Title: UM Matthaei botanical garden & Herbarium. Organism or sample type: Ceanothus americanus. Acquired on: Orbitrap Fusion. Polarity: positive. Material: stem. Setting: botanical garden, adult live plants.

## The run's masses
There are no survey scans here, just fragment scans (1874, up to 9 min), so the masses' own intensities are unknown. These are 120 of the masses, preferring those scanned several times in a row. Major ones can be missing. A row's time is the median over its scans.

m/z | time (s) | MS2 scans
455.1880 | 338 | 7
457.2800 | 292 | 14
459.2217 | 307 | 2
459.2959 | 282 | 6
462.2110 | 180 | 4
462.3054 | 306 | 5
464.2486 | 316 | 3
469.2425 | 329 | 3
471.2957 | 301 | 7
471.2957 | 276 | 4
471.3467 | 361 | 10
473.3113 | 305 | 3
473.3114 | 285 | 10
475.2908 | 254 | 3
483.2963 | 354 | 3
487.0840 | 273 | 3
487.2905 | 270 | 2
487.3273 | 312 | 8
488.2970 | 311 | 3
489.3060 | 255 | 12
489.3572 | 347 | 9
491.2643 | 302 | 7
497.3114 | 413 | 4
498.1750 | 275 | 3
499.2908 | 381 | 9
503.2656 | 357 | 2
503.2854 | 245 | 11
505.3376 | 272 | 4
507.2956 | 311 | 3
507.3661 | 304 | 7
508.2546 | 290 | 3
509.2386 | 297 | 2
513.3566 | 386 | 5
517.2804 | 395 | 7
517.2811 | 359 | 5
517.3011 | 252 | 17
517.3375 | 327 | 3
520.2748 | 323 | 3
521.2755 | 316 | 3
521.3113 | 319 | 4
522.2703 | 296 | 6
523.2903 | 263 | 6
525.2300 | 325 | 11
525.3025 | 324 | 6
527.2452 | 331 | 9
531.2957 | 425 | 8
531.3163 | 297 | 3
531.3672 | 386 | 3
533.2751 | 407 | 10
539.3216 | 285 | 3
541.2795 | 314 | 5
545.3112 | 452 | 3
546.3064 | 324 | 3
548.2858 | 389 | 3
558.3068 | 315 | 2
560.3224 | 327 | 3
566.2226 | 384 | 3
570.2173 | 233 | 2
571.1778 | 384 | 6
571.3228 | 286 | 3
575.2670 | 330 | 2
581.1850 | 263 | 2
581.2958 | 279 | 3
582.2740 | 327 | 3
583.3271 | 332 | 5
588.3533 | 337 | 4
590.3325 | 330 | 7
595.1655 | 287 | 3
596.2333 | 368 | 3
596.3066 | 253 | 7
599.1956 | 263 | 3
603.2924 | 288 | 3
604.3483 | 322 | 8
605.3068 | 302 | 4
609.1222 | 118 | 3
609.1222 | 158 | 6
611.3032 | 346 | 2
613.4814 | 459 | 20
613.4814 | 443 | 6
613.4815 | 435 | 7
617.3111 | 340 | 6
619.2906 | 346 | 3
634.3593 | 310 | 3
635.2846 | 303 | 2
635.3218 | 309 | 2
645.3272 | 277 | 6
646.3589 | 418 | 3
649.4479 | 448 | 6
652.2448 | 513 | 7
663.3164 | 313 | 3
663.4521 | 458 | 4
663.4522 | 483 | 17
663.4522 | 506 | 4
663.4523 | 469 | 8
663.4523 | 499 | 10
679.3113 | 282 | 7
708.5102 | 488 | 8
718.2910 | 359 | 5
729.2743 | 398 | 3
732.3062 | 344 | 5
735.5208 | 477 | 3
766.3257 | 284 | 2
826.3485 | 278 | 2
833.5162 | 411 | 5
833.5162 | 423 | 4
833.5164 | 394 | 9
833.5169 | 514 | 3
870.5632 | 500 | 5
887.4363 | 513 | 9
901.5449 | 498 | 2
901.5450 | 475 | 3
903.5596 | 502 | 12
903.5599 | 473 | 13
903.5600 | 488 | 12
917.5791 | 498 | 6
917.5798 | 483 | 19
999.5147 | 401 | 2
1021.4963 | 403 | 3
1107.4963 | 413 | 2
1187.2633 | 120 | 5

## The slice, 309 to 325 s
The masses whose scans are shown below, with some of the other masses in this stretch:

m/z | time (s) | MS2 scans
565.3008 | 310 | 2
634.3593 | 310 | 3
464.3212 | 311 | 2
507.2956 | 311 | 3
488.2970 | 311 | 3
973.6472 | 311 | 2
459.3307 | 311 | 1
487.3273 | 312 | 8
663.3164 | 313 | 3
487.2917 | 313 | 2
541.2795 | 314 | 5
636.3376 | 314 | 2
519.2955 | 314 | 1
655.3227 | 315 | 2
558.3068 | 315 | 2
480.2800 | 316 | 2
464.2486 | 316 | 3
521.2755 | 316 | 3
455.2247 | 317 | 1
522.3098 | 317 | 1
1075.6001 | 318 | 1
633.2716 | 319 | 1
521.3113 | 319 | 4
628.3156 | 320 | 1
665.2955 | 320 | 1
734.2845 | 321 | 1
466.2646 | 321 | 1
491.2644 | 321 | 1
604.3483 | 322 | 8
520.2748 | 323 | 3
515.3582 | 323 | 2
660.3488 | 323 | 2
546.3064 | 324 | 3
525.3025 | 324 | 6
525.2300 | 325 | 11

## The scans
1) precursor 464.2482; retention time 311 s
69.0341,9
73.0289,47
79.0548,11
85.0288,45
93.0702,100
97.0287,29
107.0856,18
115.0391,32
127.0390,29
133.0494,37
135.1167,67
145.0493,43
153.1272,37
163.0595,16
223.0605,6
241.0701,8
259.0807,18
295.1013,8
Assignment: Likely formula C21H34O10 ([M+NH4]+, ion C21H38NO10+). Likely class: Prenol lipids.
Ranked candidates for C21H34O10 [M+NH4]+: CC1(C)C2CC=C(COC3OC(COC4OCC(O)(CO)C4O)C(O)C(O)C3O)C1C2 (7%); CC1(C)C2CC=C(COC3OC(COC4OC(CO)C(O)C4O)C(O)C(O)C3O)C1C2 (6%); CC1(C)C2C=C(COC3OC(COC4OCC(O)(CO)C4O)C(O)C(O)C3O)CC1C2 (6%); CC1(C)C2CC=C(COC3OC(COC4OCC(O)C(O)C4O)C(O)C(O)C3O)C1C2 (5%); none of these (76%)
Peak formulas, by exact mass: 69.0341 C4H5O+; 73.0289 C3H5O2+; 79.0548 C6H7+; 85.0288 C4H5O2+; 93.0702 C7H9+; 97.0287 C5H5O2+; 107.0856 C8H11+; 115.0391 C5H7O3+; 127.0390 C6H7O3+; 133.0494 C5H9O4+; 135.1167 C10H15+; 145.0493 C6H9O4+; 153.1272 C10H17O+; 163.0595 C6H11O5+; 223.0605 C11H11O5+; 241.0701 C11H13O6+; 259.0807 C11H15O7+; 295.1013 C11H19O9+

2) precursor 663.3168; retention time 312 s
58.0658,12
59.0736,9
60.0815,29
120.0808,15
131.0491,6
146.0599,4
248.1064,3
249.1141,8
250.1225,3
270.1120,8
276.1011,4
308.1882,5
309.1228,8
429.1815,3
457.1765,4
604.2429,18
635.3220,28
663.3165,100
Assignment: Best ion formula, uncertain: C39H43N4O6+.
Ranked candidates for C39H42N4O6 [M+H]+: C[N+](C)(C)C(Cc1ccccc1)C(=O)NC1C(O)=NC(Cc2ccccc2)C(O)=NC(C(=O)[O-])Cc2ccc(cc2)OC1c1ccccc1 (in silico) (15%); none of these (85%)
Peak formulas, by exact mass: 58.0658 C3H8N+; 60.0815 C3H10N+; 120.0808 C8H10N+; 131.0491 C9H7O+; 146.0599 C9H8NO+; 248.1064 C17H14NO+; 249.1141 C15H13N4+; 250.1225 C17H16NO+; 270.1120 C16H16NO3+; 308.1882 C20H24N2O+•; 309.1228 C18H17N2O3+; 429.1815 C26H25N2O4+; 457.1765 C27H25N2O5+; 604.2429 C36H34N3O6+ loss of C3H9N; 635.3220 C38H43N4O5+ loss of CO; 663.3165 precursor

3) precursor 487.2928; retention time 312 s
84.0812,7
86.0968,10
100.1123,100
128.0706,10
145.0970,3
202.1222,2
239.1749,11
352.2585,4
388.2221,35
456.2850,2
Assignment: Best ion formula, uncertain: C26H39N4O5+.
Peak formulas, by exact mass: 84.0812 C5H10N+; 86.0968 C5H12N+; 100.1123 C6H14N+; 128.0706 C6H10NO2+; 239.1749 C13H23N2O2+; 388.2221 C21H30N3O4+ loss of C5H9NO

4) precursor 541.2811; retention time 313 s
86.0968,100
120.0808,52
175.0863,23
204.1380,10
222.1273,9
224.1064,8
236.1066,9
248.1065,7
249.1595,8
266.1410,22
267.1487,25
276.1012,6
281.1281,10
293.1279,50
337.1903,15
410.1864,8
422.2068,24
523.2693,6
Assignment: Likely formula C32H36N4O4 ([M+H]+, ion C32H37N4O4+).
Ranked candidates for C32H36N4O4 [M+H]+: CCC(C)C1NC(=O)C(NC(=O)C(N)Cc2ccccc2)C(c2ccccc2)Oc2ccc(cc2)C=CNC1=O (in silico) (9%); CC(C)CC1NC(=O)C(NC(=O)C(N)Cc2ccccc2)C(c2ccccc2)Oc2ccc(cc2)C=CNC1=O (in silico) (3%); none of these (88%)
Peak formulas, by exact mass: 86.0968 C5H12N+; 120.0808 C8H10N+; 175.0863 C10H11N2O+; 204.1380 C13H18NO+; 222.1273 C16H16N+; 224.1064 C15H14NO+; 236.1066 C16H14NO+; 248.1065 C17H14NO+; 249.1595 C14H21N2O2+; 266.1410 C17H18N2O+•; 267.1487 C17H19N2O+; 276.1012 C18H14NO2+; 281.1281 C17H17N2O2+; 293.1279 C18H17N2O2+; 337.1903 C21H25N2O2+; 410.1864 C26H24N3O2+; 422.2068 C24H28N3O4+; 523.2693 C32H35N4O3+ loss of H2O

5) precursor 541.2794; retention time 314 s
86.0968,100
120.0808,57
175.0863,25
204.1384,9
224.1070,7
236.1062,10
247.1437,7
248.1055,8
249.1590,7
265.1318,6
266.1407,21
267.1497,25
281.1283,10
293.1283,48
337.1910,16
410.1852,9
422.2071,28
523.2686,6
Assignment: Likely formula C32H36N4O4 ([M+H]+, ion C32H37N4O4+).
Ranked candidates for C32H36N4O4 [M+H]+: CCC(C)C1NC(=O)C(NC(=O)C(N)Cc2ccccc2)C(c2ccccc2)Oc2ccc(cc2)C=CNC1=O (in silico) (9%); CC(C)CC1NC(=O)C(NC(=O)C(N)Cc2ccccc2)C(c2ccccc2)Oc2ccc(cc2)C=CNC1=O (in silico) (3%); none of these (88%)
Peak formulas, by exact mass: 86.0968 C5H12N+; 120.0808 C8H10N+; 175.0863 C10H11N2O+; 204.1384 C13H18NO+; 224.1070 C15H14NO+; 247.1437 C14H19N2O2+; 249.1590 C14H21N2O2+; 266.1407 C17H18N2O+•; 267.1497 C17H19N2O+; 281.1283 C17H17N2O2+; 293.1283 C18H17N2O2+; 337.1910 C21H25N2O2+; 410.1852 C26H24N3O2+; 422.2071 C24H28N3O4+; 523.2686 C32H35N4O3+ loss of H2O

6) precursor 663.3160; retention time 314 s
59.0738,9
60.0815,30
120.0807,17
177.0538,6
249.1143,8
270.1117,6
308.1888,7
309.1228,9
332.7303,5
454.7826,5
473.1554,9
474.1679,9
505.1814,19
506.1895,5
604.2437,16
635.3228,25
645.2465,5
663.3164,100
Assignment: Mass differences fit CO to 635.3228, C3H9N to 604.2437. By mass alone: 120.0807 C8H10N+, 60.0815 C3H10N+. Possible markers: 120.0807 (phenylalanine immonium).

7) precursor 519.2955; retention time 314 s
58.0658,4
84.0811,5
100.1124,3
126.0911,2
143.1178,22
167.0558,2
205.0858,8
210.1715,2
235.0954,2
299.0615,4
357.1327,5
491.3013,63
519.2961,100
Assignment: Composition C29H43O8+; not identified further. This scan alone may not settle the call.
Peak formulas, by exact mass: 205.0858 C12H13O3+; 491.3013 C28H43O7+ loss of CO; 519.2961 precursor

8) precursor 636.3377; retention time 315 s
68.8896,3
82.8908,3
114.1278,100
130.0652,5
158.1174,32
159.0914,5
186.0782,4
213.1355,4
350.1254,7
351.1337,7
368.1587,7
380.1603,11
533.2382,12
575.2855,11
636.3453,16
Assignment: Best ion formula, uncertain: C34H46N5O7+.
Peak formulas, by exact mass: 114.1278 C7H16N+; 130.0652 C9H8N+; 158.1174 C8H16NO2+; 159.0914 C10H11N2+; 186.0782 C9H8N5+; 351.1337 C20H19N2O4+; 380.1603 C21H22N3O4+; 533.2382 C29H33N4O6+; 575.2855 C32H39N4O6+ loss of C2H7NO; 636.3453 precursor

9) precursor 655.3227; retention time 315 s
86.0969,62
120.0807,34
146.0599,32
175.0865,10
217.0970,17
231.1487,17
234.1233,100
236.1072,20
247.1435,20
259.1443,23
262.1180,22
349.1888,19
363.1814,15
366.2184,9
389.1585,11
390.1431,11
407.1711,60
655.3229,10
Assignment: By mass alone: 120.0807 C8H10N+, 86.0969 C5H12N+. Possible markers: 120.0807 (phenylalanine immonium), 86.0969 (leucine or isoleucine immonium).

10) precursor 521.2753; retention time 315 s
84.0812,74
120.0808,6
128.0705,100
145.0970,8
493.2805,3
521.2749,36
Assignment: Best ion formula, uncertain: C29H37N4O5+. Likely class: Carboxylic acids and derivatives.
Peak formulas, by exact mass: 84.0812 C5H10N+; 120.0808 C8H10N+; 128.0705 C6H10NO2+; 145.0970 C6H13N2O2+; 521.2749 precursor

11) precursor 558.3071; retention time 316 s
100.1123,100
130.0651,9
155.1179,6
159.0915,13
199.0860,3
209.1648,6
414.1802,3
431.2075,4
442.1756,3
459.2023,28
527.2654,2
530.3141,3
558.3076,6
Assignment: Likely formula C32H39N5O4 ([M+H]+, ion C32H40N5O4+). Likely class: Carboxylic acids and derivatives.
Peak formulas, by exact mass: 100.1123 C6H14N+; 130.0651 C9H8N+; 155.1179 C8H15N2O+; 159.0915 C10H11N2+; 209.1648 C12H21N2O+; 431.2075 C25H27N4O3+; 459.2023 C26H27N4O4+ loss of C6H13N; 558.3076 precursor

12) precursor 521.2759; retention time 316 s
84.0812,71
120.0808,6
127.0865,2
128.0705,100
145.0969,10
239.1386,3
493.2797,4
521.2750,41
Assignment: Best ion formula, uncertain: C29H37N4O5+. Likely class: Carboxylic acids and derivatives.
Peak formulas, by exact mass: 84.0812 C5H10N+; 120.0808 C8H10N+; 128.0705 C6H10NO2+; 145.0969 C6H13N2O2+; 521.2750 precursor

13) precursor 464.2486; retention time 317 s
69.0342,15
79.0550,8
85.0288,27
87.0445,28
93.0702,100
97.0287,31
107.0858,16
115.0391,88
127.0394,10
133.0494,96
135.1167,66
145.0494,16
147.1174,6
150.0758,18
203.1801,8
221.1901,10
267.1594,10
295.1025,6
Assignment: Likely formula C21H34O10 ([M+NH4]+, ion C21H38NO10+). Likely class: Prenol lipids.
Ranked candidates for C21H34O10 [M+NH4]+: CC1(C)C2CC=C(COC3OC(COC4OCC(O)(CO)C4O)C(O)C(O)C3O)C1C2 (7%); CC1(C)C2CC=C(COC3OC(COC4OC(CO)C(O)C4O)C(O)C(O)C3O)C1C2 (6%); CC1(C)C2C=C(COC3OC(COC4OCC(O)(CO)C4O)C(O)C(O)C3O)CC1C2 (6%); CC1(C)C2CC=C(COC3OC(COC4OCC(O)C(O)C4O)C(O)C(O)C3O)C1C2 (5%); none of these (76%)
Peak formulas, by exact mass: 69.0342 C4H5O+; 79.0550 C6H7+; 85.0288 C4H5O2+; 87.0445 C4H7O2+; 93.0702 C7H9+; 97.0287 C5H5O2+; 107.0858 C8H11+; 115.0391 C5H7O3+; 127.0394 C6H7O3+; 133.0494 C5H9O4+; 135.1167 C10H15+; 145.0494 C6H9O4+; 147.1174 C11H15+; 150.0758 C5H12NO4+; 203.1801 C15H23+; 221.1901 C15H25O+; 267.1594 C15H23O4+; 295.1025 C11H19O9+

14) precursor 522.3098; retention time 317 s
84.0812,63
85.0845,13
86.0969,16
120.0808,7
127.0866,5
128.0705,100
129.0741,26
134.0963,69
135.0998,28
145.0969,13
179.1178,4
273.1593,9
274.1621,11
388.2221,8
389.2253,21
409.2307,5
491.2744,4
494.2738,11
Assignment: By mass alone: 145.0969 C6H13N2O2+, 134.0963 C9H12N+, 120.0808 C8H10N+, 86.0969 C5H12N+, 84.0812 C5H10N+. Possible markers: 86.0969 (leucine or isoleucine immonium), 84.0812 (lysine or pipecolate immonium).

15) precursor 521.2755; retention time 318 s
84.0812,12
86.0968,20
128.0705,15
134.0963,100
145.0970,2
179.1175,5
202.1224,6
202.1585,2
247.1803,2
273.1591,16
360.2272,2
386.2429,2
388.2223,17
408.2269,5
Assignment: Composition C29H37N4O5+; not identified further. Likely class: Carboxylic acids and derivatives.
Peak formulas, by exact mass: 84.0812 C5H10N+; 86.0968 C5H12N+; 128.0705 C6H10NO2+; 134.0963 C9H12N+; 179.1175 C10H15N2O+; 202.1224 C13H16NO+; 273.1591 C16H21N2O2+; 388.2223 C21H30N3O4+; 408.2269 C24H30N3O3+

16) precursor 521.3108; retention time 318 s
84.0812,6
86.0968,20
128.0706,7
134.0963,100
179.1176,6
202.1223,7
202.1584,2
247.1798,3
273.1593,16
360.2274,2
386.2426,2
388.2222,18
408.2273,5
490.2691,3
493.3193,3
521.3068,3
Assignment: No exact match. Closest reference: cyFLLY-dc, CC(C)CC1NC(=O)C(NC(=O)C(N)Cc2ccccc2)C(C(C)C)Oc2ccc(cc2)C=CNC1=O ([M+H]+ 507.2966), shifted by +14.0157 (+CH2). (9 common, 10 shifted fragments) Formula C30H40N4O4, [M+H]+. The link is tentative.
Peak formulas, by exact mass: 84.0812 C5H10N+; 86.0968 C5H12N+; 134.0963 C9H12N+; 179.1176 C10H15N2O+; 202.1223 C13H16NO+; 202.1584 C14H20N+; 247.1798 C15H23N2O+; 273.1593 C16H21N2O2+; 360.2274 C20H30N3O3+; 386.2426 C22H32N3O3+; 388.2222 C21H30N3O4+; 408.2273 C24H30N3O3+; 490.2691 C29H36N3O4+ loss of CH5N; 493.3193 C29H41N4O3+ loss of CO; 521.3068 precursor

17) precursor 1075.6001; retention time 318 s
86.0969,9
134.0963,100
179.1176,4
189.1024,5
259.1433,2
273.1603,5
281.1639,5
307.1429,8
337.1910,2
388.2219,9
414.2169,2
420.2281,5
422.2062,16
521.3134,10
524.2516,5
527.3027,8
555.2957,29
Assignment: By mass alone: 134.0963 C9H12N+, 86.0969 C5H12N+.

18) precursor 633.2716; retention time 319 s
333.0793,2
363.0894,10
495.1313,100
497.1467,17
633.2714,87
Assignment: Likely formula C27H46O15 ([M+Na]+, ion C27H46NaO15+).
Peak formulas, by exact mass: 363.0894 C12H20NaO11+; 495.1313 C17H28NaO15+; 497.1467 C17H30NaO15+; 633.2714 precursor

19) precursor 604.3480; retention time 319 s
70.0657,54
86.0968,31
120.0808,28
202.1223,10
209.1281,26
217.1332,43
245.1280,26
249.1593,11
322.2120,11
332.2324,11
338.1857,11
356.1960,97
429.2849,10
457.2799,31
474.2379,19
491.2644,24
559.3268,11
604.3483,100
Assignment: Likely formula C34H45N5O5 ([M+H]+, ion C34H46N5O5+).
Ranked candidates for C34H45N5O5 [M+H]+: CCC(C)C1NC(=O)C(NC(=O)C2CCCN2C(=O)C(N)Cc2ccccc2)C(C(C)C)Oc2ccc(cc2)C=CNC1=O (in silico) (5%); CC(C)CC1NC(=O)C(NC(=O)C2CCCN2C(=O)C(N)Cc2ccccc2)C(C(C)C)Oc2ccc(cc2)C=CNC1=O (in silico) (5%); none of these (90%)
Peak formulas, by exact mass: 70.0657 C4H8N+; 86.0968 C5H12N+; 120.0808 C8H10N+; 202.1223 C13H16NO+; 209.1281 C11H17N2O2+; 217.1332 C13H17N2O+; 245.1280 C14H17N2O2+; 249.1593 C14H21N2O2+; 322.2120 C17H28N3O3+; 332.2324 C19H30N3O2+; 338.1857 C20H24N3O2+; 356.1960 C20H26N3O3+; 429.2849 C24H37N4O3+; 457.2799 C25H37N4O4+; 474.2379 C28H32N3O4+; 491.2644 C28H35N4O4+; 559.3268 C33H43N4O4+ loss of CH3NO; 604.3483 precursor

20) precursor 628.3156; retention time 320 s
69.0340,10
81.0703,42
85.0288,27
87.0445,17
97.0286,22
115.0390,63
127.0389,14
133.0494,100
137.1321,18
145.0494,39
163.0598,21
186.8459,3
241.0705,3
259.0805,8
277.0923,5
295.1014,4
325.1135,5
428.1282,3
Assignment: Appears at about the same time as scan 18, and together they fit one molecule, C27H46O15, as [M+Na]+ there and [M+NH4]+ here. So this ion is probably C27H50NO15+.
Peak formulas, by exact mass: 69.0340 C4H5O+; 81.0703 C6H9+; 85.0288 C4H5O2+; 87.0445 C4H7O2+; 97.0286 C5H5O2+; 115.0390 C5H7O3+; 127.0389 C6H7O3+; 133.0494 C5H9O4+; 137.1321 C10H17+; 145.0494 C6H9O4+; 163.0598 C6H11O5+; 259.0805 C11H15O7+; 277.0923 C11H17O8+; 295.1014 C11H19O9+; 325.1135 C12H21O10+

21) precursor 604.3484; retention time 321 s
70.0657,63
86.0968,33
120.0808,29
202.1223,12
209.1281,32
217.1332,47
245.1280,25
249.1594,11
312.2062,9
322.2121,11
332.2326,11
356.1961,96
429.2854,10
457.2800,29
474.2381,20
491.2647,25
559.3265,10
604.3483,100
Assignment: Likely formula C34H45N5O5 ([M+H]+, ion C34H46N5O5+).
Ranked candidates for C34H45N5O5 [M+H]+: CCC(C)C1NC(=O)C(NC(=O)C2CCCN2C(=O)C(N)Cc2ccccc2)C(C(C)C)Oc2ccc(cc2)C=CNC1=O (in silico) (5%); CC(C)CC1NC(=O)C(NC(=O)C2CCCN2C(=O)C(N)Cc2ccccc2)C(C(C)C)Oc2ccc(cc2)C=CNC1=O (in silico) (5%); none of these (90%)
Peak formulas, by exact mass: 70.0657 C4H8N+; 86.0968 C5H12N+; 120.0808 C8H10N+; 202.1223 C13H16NO+; 209.1281 C11H17N2O2+; 217.1332 C13H17N2O+; 245.1280 C14H17N2O2+; 249.1594 C14H21N2O2+; 312.2062 C19H26N3O+; 322.2121 C17H28N3O3+; 332.2326 C19H30N3O2+; 356.1961 C20H26N3O3+; 429.2854 C24H37N4O3+; 457.2800 C25H37N4O4+; 474.2381 C28H32N3O4+; 491.2647 C28H35N4O4+; 559.3265 C33H43N4O4+ loss of CH3NO; 604.3483 precursor

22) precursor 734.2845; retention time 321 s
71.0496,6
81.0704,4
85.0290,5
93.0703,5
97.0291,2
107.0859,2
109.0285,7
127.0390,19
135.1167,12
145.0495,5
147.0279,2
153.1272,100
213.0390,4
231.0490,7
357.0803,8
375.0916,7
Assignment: By mass alone: 135.1167 C10H15+, 127.0390 C6H7O3+, 109.0285 C6H5O2+, 71.0496 C4H7O+. Tentative formulas, best first: C32H48NO18+ 0.38.

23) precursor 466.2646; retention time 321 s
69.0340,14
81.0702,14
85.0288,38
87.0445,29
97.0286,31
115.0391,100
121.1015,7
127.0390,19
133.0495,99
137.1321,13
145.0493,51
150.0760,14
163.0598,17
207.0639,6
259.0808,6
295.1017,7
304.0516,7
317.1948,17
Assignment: Likely formula C21H36O10 ([M+NH4]+, ion C21H40NO10+). Likely class: Prenol lipids.
Peak formulas, by exact mass: 69.0340 C4H5O+; 81.0702 C6H9+; 85.0288 C4H5O2+; 87.0445 C4H7O2+; 97.0286 C5H5O2+; 115.0391 C5H7O3+; 121.1015 C9H13+; 127.0390 C6H7O3+; 133.0495 C5H9O4+; 137.1321 C10H17+; 145.0493 C6H9O4+; 150.0760 C5H12NO4+; 163.0598 C6H11O5+; 295.1017 C11H19O9+; 317.1948 C16H29O6+

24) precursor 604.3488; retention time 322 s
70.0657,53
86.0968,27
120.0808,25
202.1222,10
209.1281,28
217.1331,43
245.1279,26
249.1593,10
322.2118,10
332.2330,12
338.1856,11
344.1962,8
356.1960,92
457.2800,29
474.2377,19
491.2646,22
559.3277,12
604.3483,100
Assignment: Likely formula C34H45N5O5 ([M+H]+, ion C34H46N5O5+).
Ranked candidates for C34H45N5O5 [M+H]+: CCC(C)C1NC(=O)C(NC(=O)C2CCCN2C(=O)C(N)Cc2ccccc2)C(C(C)C)Oc2ccc(cc2)C=CNC1=O (in silico) (5%); CC(C)CC1NC(=O)C(NC(=O)C2CCCN2C(=O)C(N)Cc2ccccc2)C(C(C)C)Oc2ccc(cc2)C=CNC1=O (in silico) (5%); none of these (90%)
Peak formulas, by exact mass: 70.0657 C4H8N+; 86.0968 C5H12N+; 120.0808 C8H10N+; 202.1222 C13H16NO+; 209.1281 C11H17N2O2+; 217.1331 C13H17N2O+; 245.1279 C14H17N2O2+; 249.1593 C14H21N2O2+; 322.2118 C17H28N3O3+; 332.2330 C19H30N3O2+; 338.1856 C20H24N3O2+; 344.1962 C19H26N3O3+; 356.1960 C20H26N3O3+; 457.2800 C25H37N4O4+; 474.2377 C28H32N3O4+; 491.2646 C28H35N4O4+; 559.3277 C33H43N4O4+ loss of CH3NO; 604.3483 precursor

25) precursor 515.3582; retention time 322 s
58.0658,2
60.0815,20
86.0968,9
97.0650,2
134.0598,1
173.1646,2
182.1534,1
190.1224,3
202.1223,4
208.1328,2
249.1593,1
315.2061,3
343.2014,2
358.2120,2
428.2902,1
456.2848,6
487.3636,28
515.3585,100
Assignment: Composition C29H47N4O4+; not identified further.
Ranked candidates for C29H47N4O4 [M]+: CC(C)CC1NC(=O)C(NC(=O)C(CC(C)C)[N+](C)(C)C)C(C(C)C)Oc2ccc(cc2)C=CNC1=O (13%); none of these (87%)
Peak formulas, by exact mass: 58.0658 C3H8N+; 60.0815 C3H10N+; 86.0968 C5H12N+; 97.0650 C6H9O+; 134.0598 C8H8NO+; 173.1646 C9H21N2O+; 182.1534 C11H20NO+; 190.1224 C12H16NO+; 202.1223 C13H16NO+; 208.1328 C12H18NO2+; 249.1593 C14H21N2O2+; 315.2061 C19H27N2O2+; 343.2014 C20H27N2O3+; 358.2120 C20H28N3O3+; 428.2902 C25H38N3O3+ loss of C4H9NO; 456.2848 C26H38N3O4+ loss of C3H9N; 487.3636 C28H47N4O3+ loss of CO; 515.3585 precursor

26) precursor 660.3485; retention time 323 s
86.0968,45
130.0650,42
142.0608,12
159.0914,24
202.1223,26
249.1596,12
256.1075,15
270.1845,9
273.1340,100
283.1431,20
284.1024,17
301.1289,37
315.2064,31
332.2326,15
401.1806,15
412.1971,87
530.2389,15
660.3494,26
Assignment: By mass alone: 159.0914 C10H11N2+, 142.0608 C5H8N3O2+, 130.0650 C9H8N+, 86.0968 C5H12N+. Possible markers: 159.0914 (tryptophan immonium), 130.0650 (indole methylene), 86.0968 (leucine or isoleucine immonium).

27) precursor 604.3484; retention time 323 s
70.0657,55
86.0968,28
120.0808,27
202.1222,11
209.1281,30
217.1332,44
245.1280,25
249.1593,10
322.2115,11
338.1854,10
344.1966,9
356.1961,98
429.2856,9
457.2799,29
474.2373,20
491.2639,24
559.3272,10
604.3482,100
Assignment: Likely formula C34H45N5O5 ([M+H]+, ion C34H46N5O5+).
Ranked candidates for C34H45N5O5 [M+H]+: CCC(C)C1NC(=O)C(NC(=O)C2CCCN2C(=O)C(N)Cc2ccccc2)C(C(C)C)Oc2ccc(cc2)C=CNC1=O (in silico) (5%); CC(C)CC1NC(=O)C(NC(=O)C2CCCN2C(=O)C(N)Cc2ccccc2)C(C(C)C)Oc2ccc(cc2)C=CNC1=O (in silico) (5%); none of these (90%)
Peak formulas, by exact mass: 70.0657 C4H8N+; 86.0968 C5H12N+; 120.0808 C8H10N+; 202.1222 C13H16NO+; 209.1281 C11H17N2O2+; 217.1332 C13H17N2O+; 245.1280 C14H17N2O2+; 249.1593 C14H21N2O2+; 322.2115 C17H28N3O3+; 338.1854 C20H24N3O2+; 344.1966 C19H26N3O3+; 356.1961 C20H26N3O3+; 429.2856 C24H37N4O3+; 457.2799 C25H37N4O4+; 474.2373 C28H32N3O4+; 491.2639 C28H35N4O4+; 559.3272 C33H43N4O4+ loss of CH3NO; 604.3482 precursor

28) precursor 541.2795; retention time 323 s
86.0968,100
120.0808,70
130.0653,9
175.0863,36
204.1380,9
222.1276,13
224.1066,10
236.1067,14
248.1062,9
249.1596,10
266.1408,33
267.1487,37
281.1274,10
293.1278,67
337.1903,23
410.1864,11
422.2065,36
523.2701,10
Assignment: Likely formula C32H36N4O4 ([M+H]+, ion C32H37N4O4+).
Ranked candidates for C32H36N4O4 [M+H]+: CCC(C)C1NC(=O)C(NC(=O)C(N)Cc2ccccc2)C(c2ccccc2)Oc2ccc(cc2)C=CNC1=O (in silico) (9%); CC(C)CC1NC(=O)C(NC(=O)C(N)Cc2ccccc2)C(c2ccccc2)Oc2ccc(cc2)C=CNC1=O (in silico) (3%); none of these (88%)
Peak formulas, by exact mass: 86.0968 C5H12N+; 120.0808 C8H10N+; 130.0653 C9H8N+; 175.0863 C10H11N2O+; 204.1380 C13H18NO+; 222.1276 C16H16N+; 224.1066 C15H14NO+; 236.1067 C16H14NO+; 249.1596 C14H21N2O2+; 266.1408 C17H18N2O+•; 267.1487 C17H19N2O+; 281.1274 C17H17N2O2+; 293.1278 C18H17N2O2+; 337.1903 C21H25N2O2+; 410.1864 C26H24N3O2+; 422.2065 C24H28N3O4+; 523.2701 C32H35N4O3+ loss of H2O

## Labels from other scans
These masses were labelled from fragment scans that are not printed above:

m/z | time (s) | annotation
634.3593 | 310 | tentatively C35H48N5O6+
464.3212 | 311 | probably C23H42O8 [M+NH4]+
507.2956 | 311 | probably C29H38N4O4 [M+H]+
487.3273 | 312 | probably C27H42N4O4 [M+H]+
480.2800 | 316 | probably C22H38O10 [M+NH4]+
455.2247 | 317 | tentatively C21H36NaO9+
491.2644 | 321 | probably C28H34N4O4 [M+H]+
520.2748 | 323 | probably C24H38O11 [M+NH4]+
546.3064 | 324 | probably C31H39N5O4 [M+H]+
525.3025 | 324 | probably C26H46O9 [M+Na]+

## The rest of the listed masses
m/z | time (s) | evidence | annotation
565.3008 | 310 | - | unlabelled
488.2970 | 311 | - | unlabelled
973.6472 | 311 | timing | probably [2M+H]+ of the molecule that gives 487.3273 (C27H42N4O4)
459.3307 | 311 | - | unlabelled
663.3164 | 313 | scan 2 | tentatively C39H43N4O6+
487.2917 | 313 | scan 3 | tentatively C26H39N4O5+
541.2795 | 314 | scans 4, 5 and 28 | probably C32H36N4O4 [M+H]+
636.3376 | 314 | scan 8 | tentatively C34H46N5O7+
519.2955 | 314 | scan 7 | probably C29H43O8+
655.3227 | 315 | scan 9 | unlabelled
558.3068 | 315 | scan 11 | probably C32H39N5O4 [M+H]+
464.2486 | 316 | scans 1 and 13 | probably C21H34O10 [M+NH4]+
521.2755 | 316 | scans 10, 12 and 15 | tentatively C29H37N4O5+
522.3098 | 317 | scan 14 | unlabelled
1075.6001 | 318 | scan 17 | unlabelled
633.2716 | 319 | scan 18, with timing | probably [M+Na]+ of the molecule that gives 628.3156 (C27H46O15)
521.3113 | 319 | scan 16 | probably C30H40N4O4 [M+H]+
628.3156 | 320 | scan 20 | probably C27H46O15 [M+NH4]+
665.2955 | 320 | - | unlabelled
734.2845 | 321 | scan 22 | unlabelled
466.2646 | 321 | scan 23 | probably C21H36O10 [M+NH4]+
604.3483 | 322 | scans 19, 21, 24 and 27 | probably C34H45N5O5 [M+H]+
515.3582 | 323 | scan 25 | C29H47N4O4+
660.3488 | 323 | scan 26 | unlabelled
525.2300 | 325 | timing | probably [M+Na]+ of the molecule that gives 520.2748 (C24H38O11)

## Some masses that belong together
- At 312 s, 2 masses probably come from one molecule, C27H42N4O4: 487.3273 [M+H]+ and 973.6472 [2M+H]+.
- At 320 s, 2 masses probably come from one molecule, C27H46O15: 628.3156 [M+NH4]+ and 633.2716 [M+Na]+.
- At 323 s, 2 masses probably come from one molecule, C24H38O11: 520.2748 [M+NH4]+ and 525.2300 [M+Na]+.